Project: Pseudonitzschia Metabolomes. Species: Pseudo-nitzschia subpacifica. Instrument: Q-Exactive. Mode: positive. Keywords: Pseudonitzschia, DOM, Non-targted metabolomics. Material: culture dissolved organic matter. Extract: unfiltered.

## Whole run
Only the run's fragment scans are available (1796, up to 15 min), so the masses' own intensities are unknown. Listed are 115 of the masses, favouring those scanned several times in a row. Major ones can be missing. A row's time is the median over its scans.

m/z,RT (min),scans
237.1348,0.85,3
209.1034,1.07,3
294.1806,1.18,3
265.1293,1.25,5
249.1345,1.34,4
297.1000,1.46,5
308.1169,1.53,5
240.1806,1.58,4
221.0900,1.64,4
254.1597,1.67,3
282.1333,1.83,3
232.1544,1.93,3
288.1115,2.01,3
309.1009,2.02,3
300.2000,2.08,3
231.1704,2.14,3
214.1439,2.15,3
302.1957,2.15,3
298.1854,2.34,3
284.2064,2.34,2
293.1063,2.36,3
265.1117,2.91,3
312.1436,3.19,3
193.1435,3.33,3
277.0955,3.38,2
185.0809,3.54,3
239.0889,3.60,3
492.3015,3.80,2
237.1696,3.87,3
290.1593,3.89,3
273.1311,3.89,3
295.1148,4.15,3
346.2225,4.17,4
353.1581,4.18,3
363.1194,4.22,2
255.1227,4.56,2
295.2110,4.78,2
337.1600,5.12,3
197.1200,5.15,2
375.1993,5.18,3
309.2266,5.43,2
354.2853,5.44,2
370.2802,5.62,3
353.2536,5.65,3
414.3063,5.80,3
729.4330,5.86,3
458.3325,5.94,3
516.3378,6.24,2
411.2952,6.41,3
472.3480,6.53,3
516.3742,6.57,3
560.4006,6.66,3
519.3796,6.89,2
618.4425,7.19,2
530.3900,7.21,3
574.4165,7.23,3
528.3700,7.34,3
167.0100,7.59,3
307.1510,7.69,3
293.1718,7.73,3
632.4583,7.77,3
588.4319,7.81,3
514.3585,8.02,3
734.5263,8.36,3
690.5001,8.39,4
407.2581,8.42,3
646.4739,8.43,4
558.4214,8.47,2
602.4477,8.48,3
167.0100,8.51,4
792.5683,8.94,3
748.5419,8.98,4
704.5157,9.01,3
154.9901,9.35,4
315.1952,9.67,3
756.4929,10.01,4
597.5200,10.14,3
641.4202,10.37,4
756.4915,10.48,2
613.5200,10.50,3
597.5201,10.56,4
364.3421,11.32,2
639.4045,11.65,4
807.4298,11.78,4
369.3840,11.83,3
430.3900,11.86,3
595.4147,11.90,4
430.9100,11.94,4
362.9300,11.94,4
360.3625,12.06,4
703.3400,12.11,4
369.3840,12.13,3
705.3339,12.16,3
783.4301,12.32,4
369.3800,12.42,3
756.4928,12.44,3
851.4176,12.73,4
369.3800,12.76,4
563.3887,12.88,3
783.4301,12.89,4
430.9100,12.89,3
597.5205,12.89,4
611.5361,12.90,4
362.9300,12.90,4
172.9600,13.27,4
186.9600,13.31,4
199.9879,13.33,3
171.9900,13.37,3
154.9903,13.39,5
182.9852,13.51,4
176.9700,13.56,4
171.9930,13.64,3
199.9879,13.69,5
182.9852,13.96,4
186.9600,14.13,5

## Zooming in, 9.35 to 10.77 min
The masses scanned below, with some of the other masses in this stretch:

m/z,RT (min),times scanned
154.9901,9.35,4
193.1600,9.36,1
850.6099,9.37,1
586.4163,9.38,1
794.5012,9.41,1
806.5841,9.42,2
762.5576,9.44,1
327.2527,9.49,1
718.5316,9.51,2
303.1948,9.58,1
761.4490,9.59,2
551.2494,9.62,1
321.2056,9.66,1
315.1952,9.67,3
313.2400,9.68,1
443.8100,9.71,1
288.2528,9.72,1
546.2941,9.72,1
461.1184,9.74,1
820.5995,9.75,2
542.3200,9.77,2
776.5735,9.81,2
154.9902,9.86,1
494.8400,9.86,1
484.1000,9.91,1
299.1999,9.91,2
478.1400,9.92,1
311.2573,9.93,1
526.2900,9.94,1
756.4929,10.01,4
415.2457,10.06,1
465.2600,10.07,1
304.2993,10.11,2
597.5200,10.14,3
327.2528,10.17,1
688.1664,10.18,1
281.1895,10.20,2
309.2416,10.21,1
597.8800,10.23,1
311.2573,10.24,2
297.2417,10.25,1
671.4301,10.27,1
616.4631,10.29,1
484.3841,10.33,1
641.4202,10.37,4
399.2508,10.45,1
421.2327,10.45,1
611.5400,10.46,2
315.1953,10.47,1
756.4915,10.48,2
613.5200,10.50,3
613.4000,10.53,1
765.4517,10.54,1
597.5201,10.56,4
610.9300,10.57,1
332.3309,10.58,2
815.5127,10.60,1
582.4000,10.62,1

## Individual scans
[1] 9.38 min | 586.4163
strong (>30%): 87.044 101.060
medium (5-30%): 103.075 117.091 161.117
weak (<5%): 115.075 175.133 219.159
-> Tentative formulas, best first: C28H60NO11+, score 0.71. The first would be C28H56O11 as [M+NH4]+. Assuming C28H60NO11+: assigned product ions: 161.117 C8H17O3+, 117.091 C6H13O2+, 103.075 C5H11O2+, 101.060 C5H9O2+, 87.044 C4H7O2+.

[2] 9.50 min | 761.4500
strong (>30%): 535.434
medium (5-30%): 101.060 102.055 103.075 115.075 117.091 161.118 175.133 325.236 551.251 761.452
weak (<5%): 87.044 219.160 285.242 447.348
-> By mass alone: 161.118 C8H17O3+, 117.091 C6H13O2+, 115.075 C6H11O2+, 103.075 C5H11O2+, 102.055 C4H8NO2+, 101.060 C5H9O2+.

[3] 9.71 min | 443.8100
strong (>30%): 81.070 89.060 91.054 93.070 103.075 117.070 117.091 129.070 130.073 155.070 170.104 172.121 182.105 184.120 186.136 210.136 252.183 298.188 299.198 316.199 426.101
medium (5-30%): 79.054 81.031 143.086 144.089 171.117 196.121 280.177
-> By mass alone: 171.117 C13H15+, 155.070 C8H11O3+, 143.086 C11H11+, 129.070 C10H9+, 117.091 C6H13O2+, 117.070 C9H9+, 103.075 C5H11O2+, 93.070 C7H9+, 91.054 C7H7+, 89.060 C4H9O2+, 81.070 C6H9+, 79.054 C6H7+. Commonly read as 91.054 (benzyl or tropylium), 89.060 (polyethylene glycol unit), though other structures fit.

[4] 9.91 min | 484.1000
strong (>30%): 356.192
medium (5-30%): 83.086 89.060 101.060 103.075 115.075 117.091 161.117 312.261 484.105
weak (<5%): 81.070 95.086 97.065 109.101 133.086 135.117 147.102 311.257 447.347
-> By mass alone: 161.117 C8H17O3+, 117.091 C6H13O2+, 115.075 C6H11O2+, 103.075 C5H11O2+, 101.060 C5H9O2+, 89.060 C4H9O2+, 83.086 C6H11+.

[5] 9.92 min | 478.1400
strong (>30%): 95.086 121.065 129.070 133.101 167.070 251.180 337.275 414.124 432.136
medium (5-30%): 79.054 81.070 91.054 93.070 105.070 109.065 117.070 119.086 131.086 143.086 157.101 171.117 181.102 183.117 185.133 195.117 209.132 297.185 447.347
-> Neutral losses: CH2O2 to 432.136, CH2O2 + H2O to 414.124. By mass alone: 171.117 C13H15+, 167.070 C9H11O3+, 157.101 C12H13+, 143.086 C11H11+, 133.101 C10H13+, 131.086 C10H11+, 129.070 C10H9+, 121.065 C8H9O+, 119.086 C9H11+, 117.070 C9H9+, 109.065 C7H9O+, 105.070 C8H9+, 95.086 C7H11+, 93.070 C7H9+, 91.054 C7H7+, 81.070 C6H9+, 79.054 C6H7+. Commonly read as 91.054 (benzyl or tropylium), though other structures fit.

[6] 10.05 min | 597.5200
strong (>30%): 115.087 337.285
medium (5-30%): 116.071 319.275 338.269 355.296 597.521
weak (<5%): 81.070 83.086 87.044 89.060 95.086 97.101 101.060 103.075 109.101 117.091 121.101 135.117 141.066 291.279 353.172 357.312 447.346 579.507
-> Ion C35H69N2O5+, likely [M+H]+ of C35H68N2O5; structure open. Likely class: Carboxylic acids and derivatives.
Structure candidates for C35H68N2O5 [M+H]+, most likely first: 0.07 CCCCCCCCCCCCC(CC(=O)NC(CCCN)C(=O)O)OC(=O)CCCCCCCCCCCC(C)C (in silico); 0.05 CC(C)CCCCCCCCCCCC(=O)OC(CCCCCCCCCC(C)C)CC(=O)NC(CCCN)C(=O)O (in silico); 0.88 something else
Peak assignments: 597.521: C35H69N2O5+ (precursor); 355.296: C20H39N2O3+; 338.269: C20H36NO3+; 337.285: C20H37N2O2+; 319.275: C20H35N2O+; 116.071: C5H10NO2+; 115.087: C5H11N2O+; 101.060: C5H9O2+

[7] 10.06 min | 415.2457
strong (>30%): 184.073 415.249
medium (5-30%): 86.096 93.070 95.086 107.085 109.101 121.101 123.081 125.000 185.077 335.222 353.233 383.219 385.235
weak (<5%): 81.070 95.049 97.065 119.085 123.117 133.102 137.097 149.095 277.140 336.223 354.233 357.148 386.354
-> Neutral losses: CH4O to 383.219. By mass alone: 123.081 C8H11O+, 121.101 C9H13+, 109.101 C8H13+, 107.085 C8H11+, 95.086 C7H11+, 93.070 C7H9+, 86.096 C5H12N+.

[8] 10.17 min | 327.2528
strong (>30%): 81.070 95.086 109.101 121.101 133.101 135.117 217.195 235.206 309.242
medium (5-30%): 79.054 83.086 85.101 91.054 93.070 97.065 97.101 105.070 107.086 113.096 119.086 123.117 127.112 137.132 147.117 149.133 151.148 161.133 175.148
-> A weak lead: MG 16:2, C19H34O4, [M+H]+.
Peak assignments: 309.242: C19H33O3+ (loss of H2O); 235.206: C16H27O+ (loss of C3H8O3); 217.195: C16H25+; 175.148: C13H19+; 161.133: C12H17+; 151.148: C11H19+; 149.133: C11H17+; 147.117: C11H15+; 137.132: C10H17+; 135.117: C10H15+; 133.101: C10H13+; 127.112: C8H15O+; 123.117: C9H15+; 121.101: C9H13+; 119.086: C9H11+; 113.096: C7H13O+; 109.101: C8H13+; 107.086: C8H11+; 105.070: C8H9+; 97.101: C7H13+; 97.065: C6H9O+; 95.086: C7H11+; 93.070: C7H9+; 91.054: C7H7+; 85.101: C6H13+; 83.086: C6H11+; 81.070: C6H9+; 79.054: C6H7+

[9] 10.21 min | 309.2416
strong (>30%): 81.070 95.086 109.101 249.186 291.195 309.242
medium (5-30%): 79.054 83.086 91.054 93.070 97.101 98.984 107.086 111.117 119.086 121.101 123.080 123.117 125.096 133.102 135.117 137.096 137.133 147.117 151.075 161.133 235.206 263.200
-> Elutes with scan 8, and together they fit one molecule, C19H34O4, as [M+H]+ there and [M+H-H2O]+ here. The ion is then C19H33O3+.
Peak assignments: 309.242: C19H33O3+ (precursor); 263.200: C17H27O2+ (loss of C2H6O); 249.186: C16H25O2+ (loss of C3H8O); 235.206: C16H27O+ (loss of C3H6O2); 161.133: C12H17+; 151.075: C9H11O2+; 147.117: C11H15+; 137.133: C10H17+; 137.096: C9H13O+; 135.117: C10H15+; 133.102: C10H13+; 125.096: C8H13O+; 123.117: C9H15+; 123.080: C8H11O+; 121.101: C9H13+; 119.086: C9H11+; 111.117: C8H15+; 109.101: C8H13+; 107.086: C8H11+; 97.101: C7H13+; 95.086: C7H11+; 93.070: C7H9+; 91.054: C7H7+; 83.086: C6H11+; 81.070: C6H9+; 79.054: C6H7+

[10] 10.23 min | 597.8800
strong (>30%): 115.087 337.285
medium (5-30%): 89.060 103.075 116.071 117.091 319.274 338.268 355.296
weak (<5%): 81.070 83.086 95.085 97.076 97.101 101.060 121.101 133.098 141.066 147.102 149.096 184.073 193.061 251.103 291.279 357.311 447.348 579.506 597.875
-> By mass alone: 117.091 C6H13O2+, 116.071 C5H10NO2+, 115.087 C5H11N2O+, 103.075 C5H11O2+, 89.060 C4H9O2+.

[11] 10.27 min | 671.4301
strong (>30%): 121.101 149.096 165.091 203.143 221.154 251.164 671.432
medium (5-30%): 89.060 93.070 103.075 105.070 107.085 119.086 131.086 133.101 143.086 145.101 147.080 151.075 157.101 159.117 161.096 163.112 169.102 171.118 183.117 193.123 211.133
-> Ion C43H59O6+, likely [M+H]+ of C43H58O6; structure open. Likely class: Prenol lipids.
Peak assignments: 671.432: C43H59O6+ (precursor); 251.164: C15H23O3+; 221.154: C14H21O2+; 211.133: C12H19O3+; 203.143: C14H19O+; 193.123: C12H17O2+; 183.117: C14H15+; 171.118: C13H15+; 169.102: C13H13+; 165.091: C10H13O2+; 163.112: C11H15O+; 161.096: C11H13O+; 159.117: C12H15+; 157.101: C12H13+; 151.075: C9H11O2+; 149.096: C10H13O+; 147.080: C10H11O+; 145.101: C11H13+; 143.086: C11H11+; 133.101: C10H13+; 131.086: C10H11+; 121.101: C9H13+; 119.086: C9H11+; 107.085: C8H11+; 105.070: C8H9+; 103.075: C5H11O2+; 93.070: C7H9+

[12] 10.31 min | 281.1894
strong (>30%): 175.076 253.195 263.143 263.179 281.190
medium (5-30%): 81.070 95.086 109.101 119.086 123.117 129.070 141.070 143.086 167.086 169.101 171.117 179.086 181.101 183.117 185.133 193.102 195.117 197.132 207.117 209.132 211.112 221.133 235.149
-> The ion is C20H25O+.
Peak assignments: 281.190: C20H25O+ (precursor); 263.179: C20H23+ (loss of H2O); 253.195: C19H25+ (loss of CO); 221.133: C17H17+ (loss of C3H8O); 211.112: C15H15O+ (loss of C5H10); 209.132: C16H17+ (loss of C4H8O); 207.117: C16H15+ (loss of C4H10O); 197.132: C15H17+ (loss of C5H8O); 195.117: C15H15+ (loss of C5H10O); 193.102: C15H13+ (loss of C5H12O); 185.133: C14H17+ (loss of C6H8O); 183.117: C14H15+ (loss of C6H10O); 181.101: C14H13+; 179.086: C14H11+; 171.117: C13H15+; 169.101: C13H13+; 167.086: C13H11+; 143.086: C11H11+; 141.070: C11H9+; 129.070: C10H9+; 123.117: C9H15+; 119.086: C9H11+; 109.101: C8H13+; 95.086: C7H11+; 81.070: C6H9+

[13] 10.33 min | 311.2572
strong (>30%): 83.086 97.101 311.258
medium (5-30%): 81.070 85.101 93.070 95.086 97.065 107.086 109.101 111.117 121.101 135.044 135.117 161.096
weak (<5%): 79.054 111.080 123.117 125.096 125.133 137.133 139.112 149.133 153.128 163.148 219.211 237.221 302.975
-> The ion is C19H35O3+. Likely class: Glycerolipids.
Peak assignments: 311.258: C19H35O3+ (precursor); 219.211: C16H27+ (loss of C3H8O3); 163.148: C12H19+; 161.096: C11H13O+; 149.133: C11H17+; 139.112: C9H15O+; 135.117: C10H15+; 125.133: C9H17+; 125.096: C8H13O+; 123.117: C9H15+; 121.101: C9H13+; 111.117: C8H15+; 111.080: C7H11O+; 109.101: C8H13+; 107.086: C8H11+; 97.101: C7H13+; 97.065: C6H9O+; 95.086: C7H11+; 93.070: C7H9+; 85.101: C6H13+; 83.086: C6H11+; 81.070: C6H9+; 79.054: C6H7+

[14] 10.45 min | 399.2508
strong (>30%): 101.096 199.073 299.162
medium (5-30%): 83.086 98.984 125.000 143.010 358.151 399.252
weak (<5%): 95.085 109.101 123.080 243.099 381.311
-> C18H39O7P, [M+H]+: Tri(butoxyethyl)phosphate or an isomer (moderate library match). CCCCOCCOP(=O)(OCCOCCCC)OCCOCCCC. Belongs to Organic acids and derivatives > Organic phosphoric acids and derivatives.
Peak assignments: 399.252: C18H40O7P+ (precursor); 299.162: C12H28O6P+; 243.099: C8H20O6P+; 199.073: C6H16O5P+; 143.010: C2H8O5P+; 125.000: C2H6O4P+; 101.096: C6H13O+; 98.984: H4O4P+; 83.086: C6H11+

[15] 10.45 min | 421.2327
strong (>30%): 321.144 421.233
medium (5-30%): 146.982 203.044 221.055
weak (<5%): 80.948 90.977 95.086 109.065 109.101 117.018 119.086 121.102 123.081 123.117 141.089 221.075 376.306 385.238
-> Appears at about the same time as scan 14, and together they fit one molecule, C18H39O7P, as [M+H]+ there and [M+Na]+ here. The ion is then C18H39NaO7P+.
Structure candidates for C18H39O7P [M+Na]+, most likely first: 0.17 Tri(butoxyethyl)phosphate, CCCCOCCOP(=O)(OCCOCCCC)OCCOCCCC; 0.83 something else
Peak assignments: 421.233: C18H39NaO7P+ (precursor); 321.144: C12H27NaO6P+; 221.055: C6H15NaO5P+; 203.044: C6H13NaO4P+; 146.982: C2H5NaO4P+; 141.089: C6H14NaO2+; 123.081: C8H11O+; 117.018: C4H5O4+; 109.101: C8H13+

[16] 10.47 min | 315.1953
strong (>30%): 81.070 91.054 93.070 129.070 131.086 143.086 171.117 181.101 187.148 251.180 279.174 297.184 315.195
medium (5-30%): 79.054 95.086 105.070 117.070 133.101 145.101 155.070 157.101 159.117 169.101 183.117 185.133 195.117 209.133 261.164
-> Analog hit: Gitoxigenin | CC12CCC(O)CC1CCC1C2CCC2(C)C(C3=CC(=O)OC3)C(O)CC12O | [M+H-H2O]+ | delta -58.0419 | -C3H6O. That gives C20H27O3+. The link is tentative.
Peak assignments: 315.195: C20H27O3+ (precursor); 297.184: C20H25O2+ (loss of H2O); 279.174: C20H23O+ (loss of 2 H2O); 261.164: C20H21+ (loss of 3 H2O); 251.180: C19H23+ (loss of CH2O2 + H2O); 209.133: C16H17+; 195.117: C15H15+; 185.133: C14H17+; 183.117: C14H15+; 181.101: C14H13+; 171.117: C13H15+; 169.101: C13H13+; 159.117: C12H15+; 157.101: C12H13+; 145.101: C11H13+; 143.086: C11H11+; 133.101: C10H13+; 131.086: C10H11+; 129.070: C10H9+; 117.070: C9H9+; 105.070: C8H9+; 95.086: C7H11+; 93.070: C7H9+; 91.054: C7H7+; 81.070: C6H9+; 79.054: C6H7+

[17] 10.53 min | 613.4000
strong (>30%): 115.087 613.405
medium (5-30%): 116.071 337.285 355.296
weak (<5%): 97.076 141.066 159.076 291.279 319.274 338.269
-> Tentative formulas, best first: C39H53N2O4+, score 0.51. Assuming C39H53N2O4+: assigned ions: 355.296 C20H39N2O3+, 338.269 C20H36NO3+, 337.285 C20H37N2O2+, 319.274 C20H35N2O+, 116.071 C5H10NO2+, 115.087 C5H11N2O+.

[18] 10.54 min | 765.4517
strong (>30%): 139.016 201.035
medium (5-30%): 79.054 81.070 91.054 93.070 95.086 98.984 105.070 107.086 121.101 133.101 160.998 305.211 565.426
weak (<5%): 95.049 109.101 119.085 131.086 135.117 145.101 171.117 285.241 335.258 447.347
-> By mass alone: 133.101 C10H13+, 121.101 C9H13+, 107.086 C8H11+, 105.070 C8H9+, 95.086 C7H11+, 93.070 C7H9+, 91.054 C7H7+, 81.070 C6H9+, 79.054 C6H7+. Commonly read as 91.054 (benzyl or tropylium), though other structures fit.

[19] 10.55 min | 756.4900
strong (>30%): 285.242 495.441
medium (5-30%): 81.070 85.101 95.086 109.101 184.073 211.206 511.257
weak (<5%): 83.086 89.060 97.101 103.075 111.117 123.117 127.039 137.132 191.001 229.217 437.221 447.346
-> Level 3: SQDG 14:0_14:0 | C37H70O12S | [M+NH4]+.
Peak assignments: 511.257: C23H43O10S+; 495.441: C31H59O4+; 285.242: C17H33O3+; 211.206: C14H27O+; 123.117: C9H15+; 111.117: C8H15+; 109.101: C8H13+; 95.086: C7H11+; 85.101: C6H13+; 81.070: C6H9+

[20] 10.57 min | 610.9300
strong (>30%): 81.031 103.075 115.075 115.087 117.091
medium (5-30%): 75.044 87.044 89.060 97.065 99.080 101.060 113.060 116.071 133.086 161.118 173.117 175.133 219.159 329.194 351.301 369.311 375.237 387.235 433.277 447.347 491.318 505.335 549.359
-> By mass alone: 173.117 C9H17O3+, 161.118 C8H17O3+, 133.086 C6H13O3+, 117.091 C6H13O2+, 116.071 C5H10NO2+, 115.087 C5H11N2O+, 115.075 C6H11O2+, 113.060 C6H9O2+, 103.075 C5H11O2+, 101.060 C5H9O2+, 99.080 C6H11O+, 97.065 C6H9O+, 89.060 C4H9O2+, 87.044 C4H7O2+, 75.044 C3H7O2+. Commonly read as 133.086 (polyethylene glycol unit), 89.060 (polyethylene glycol unit), though other structures fit.

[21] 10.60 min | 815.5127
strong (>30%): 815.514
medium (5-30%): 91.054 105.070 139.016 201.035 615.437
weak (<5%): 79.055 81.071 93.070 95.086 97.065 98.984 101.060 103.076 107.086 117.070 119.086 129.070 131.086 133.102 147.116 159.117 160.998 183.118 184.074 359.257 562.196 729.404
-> [M+Na]+ of C41H76O14; a weak lead is CCCCCCCCCc1ccc(OCCOCCOCCOCCOCCOCCOCCOCCOCCOCCOCCOCCOCCO)cc1 or something close to it. Another ion of the same compound would help confirm this.
Peak assignments: 815.514: C41H76NaO14+ (precursor); 729.404: C35H62NaO14+ (loss of C6H14); 133.102: C10H13+; 131.086: C10H11+; 119.086: C9H11+; 117.070: C9H9+; 105.070: C8H9+; 103.076: C5H11O2+; 95.086: C7H11+; 93.070: C7H9+; 91.054: C7H7+; 79.055: C6H7+

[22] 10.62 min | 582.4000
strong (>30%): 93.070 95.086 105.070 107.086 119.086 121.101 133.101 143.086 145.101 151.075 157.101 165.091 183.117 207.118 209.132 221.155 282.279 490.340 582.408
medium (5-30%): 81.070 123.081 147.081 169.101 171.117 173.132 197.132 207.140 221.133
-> Ion formula probably C40H53O3+. What was isolated is the M+1 isotope of that ion.

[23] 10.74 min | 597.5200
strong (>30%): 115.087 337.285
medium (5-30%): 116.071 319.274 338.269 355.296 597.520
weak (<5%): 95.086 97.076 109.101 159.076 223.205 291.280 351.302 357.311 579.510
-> Ion C35H69N2O5+, likely [M+H]+ of C35H68N2O5; structure open. Likely class: Carboxylic acids and derivatives.
Structure candidates for C35H68N2O5 [M+H]+, most likely first: 0.07 CCCCCCCCCCCCC(CC(=O)NC(CCCN)C(=O)O)OC(=O)CCCCCCCCCCCC(C)C (in silico); 0.05 CC(C)CCCCCCCCCCCC(=O)OC(CCCCCCCCCC(C)C)CC(=O)NC(CCCN)C(=O)O (in silico); 0.88 something else
Peak assignments: 597.520: C35H69N2O5+ (precursor); 579.510: C35H67N2O4+ (loss of H2O); 355.296: C20H39N2O3+; 338.269: C20H36NO3+; 337.285: C20H37N2O2+; 319.274: C20H35N2O+; 116.071: C5H10NO2+; 115.087: C5H11N2O+

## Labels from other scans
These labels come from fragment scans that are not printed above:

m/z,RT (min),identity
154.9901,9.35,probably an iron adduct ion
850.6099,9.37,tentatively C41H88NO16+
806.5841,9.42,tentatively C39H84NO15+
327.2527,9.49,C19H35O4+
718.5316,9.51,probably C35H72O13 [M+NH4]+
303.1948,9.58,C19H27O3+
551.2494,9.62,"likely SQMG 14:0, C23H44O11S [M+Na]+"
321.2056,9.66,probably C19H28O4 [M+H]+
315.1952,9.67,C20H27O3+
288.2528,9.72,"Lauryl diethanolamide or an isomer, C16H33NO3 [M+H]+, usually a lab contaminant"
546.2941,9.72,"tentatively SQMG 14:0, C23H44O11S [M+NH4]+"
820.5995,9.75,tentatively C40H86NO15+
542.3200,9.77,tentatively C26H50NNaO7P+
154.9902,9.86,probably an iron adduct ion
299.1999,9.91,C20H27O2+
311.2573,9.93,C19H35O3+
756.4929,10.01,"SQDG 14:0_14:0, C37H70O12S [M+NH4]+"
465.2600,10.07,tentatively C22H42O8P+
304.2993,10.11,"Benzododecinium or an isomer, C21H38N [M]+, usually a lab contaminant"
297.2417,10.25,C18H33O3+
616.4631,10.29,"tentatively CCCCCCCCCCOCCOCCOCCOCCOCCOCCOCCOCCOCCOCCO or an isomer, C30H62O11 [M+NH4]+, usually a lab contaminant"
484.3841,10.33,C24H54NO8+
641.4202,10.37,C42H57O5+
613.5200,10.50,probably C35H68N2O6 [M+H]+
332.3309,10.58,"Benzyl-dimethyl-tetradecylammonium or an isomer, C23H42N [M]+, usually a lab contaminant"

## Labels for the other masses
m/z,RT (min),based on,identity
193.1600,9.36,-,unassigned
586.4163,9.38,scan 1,unassigned
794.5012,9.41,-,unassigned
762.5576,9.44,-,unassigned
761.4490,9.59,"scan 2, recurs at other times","unassigned (perhaps background, or a peak's tail)"
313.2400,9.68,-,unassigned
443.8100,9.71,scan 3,unassigned
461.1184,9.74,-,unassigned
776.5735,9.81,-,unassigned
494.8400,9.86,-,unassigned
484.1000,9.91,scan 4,unassigned
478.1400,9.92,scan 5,unassigned
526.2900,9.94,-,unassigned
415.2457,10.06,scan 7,unassigned
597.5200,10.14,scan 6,probably C35H68N2O5 [M+H]+
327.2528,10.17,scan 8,"tentatively MG 16:2, C19H34O4 [M+H]+"
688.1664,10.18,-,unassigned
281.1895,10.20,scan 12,C20H25O+
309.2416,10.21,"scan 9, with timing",probably [M+H-H2O]+ of the molecule that gives 327.2528 (tentatively MG 16:2)
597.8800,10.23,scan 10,unassigned
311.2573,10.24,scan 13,C19H35O3+
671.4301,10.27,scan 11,probably C43H58O6 [M+H]+
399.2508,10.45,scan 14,"tentatively Tri(butoxyethyl)phosphate or an isomer, C18H39O7P [M+H]+, usually a lab contaminant"
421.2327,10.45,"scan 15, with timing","probably [M+Na]+ of the molecule that gives 399.2508 (tentatively Tri(butoxyethyl)phosphate or an isomer), usually a lab contaminant"
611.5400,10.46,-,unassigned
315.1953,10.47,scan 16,C20H27O3+
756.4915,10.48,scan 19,"SQDG 14:0_14:0, C37H70O12S [M+NH4]+"
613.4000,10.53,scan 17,unassigned
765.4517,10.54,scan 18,unassigned
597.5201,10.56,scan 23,probably C35H68N2O5 [M+H]+
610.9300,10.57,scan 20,unassigned
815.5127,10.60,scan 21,"tentatively CCCCCCCCCc1ccc(OCCOCCOCCOCCOCCOCCOCCOCCOCCOCCOCCOCCOCCO)cc1 or an isomer, C41H76O14 [M+Na]+, usually a lab contaminant"
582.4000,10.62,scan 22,perhaps an isotope peak of C40H53O3+

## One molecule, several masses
- At 10.17 min, 2 masses probably come from one molecule, tentatively MG 16:2 (C19H34O4): 327.2528 [M+H]+ and 309.2416 [M+H-H2O]+.
- At 10.45 min, 2 masses probably come from one molecule, tentatively Tri(butoxyethyl)phosphate or an isomer (C18H39O7P), usually a lab contaminant: 399.2508 [M+H]+ and 421.2327 [M+Na]+.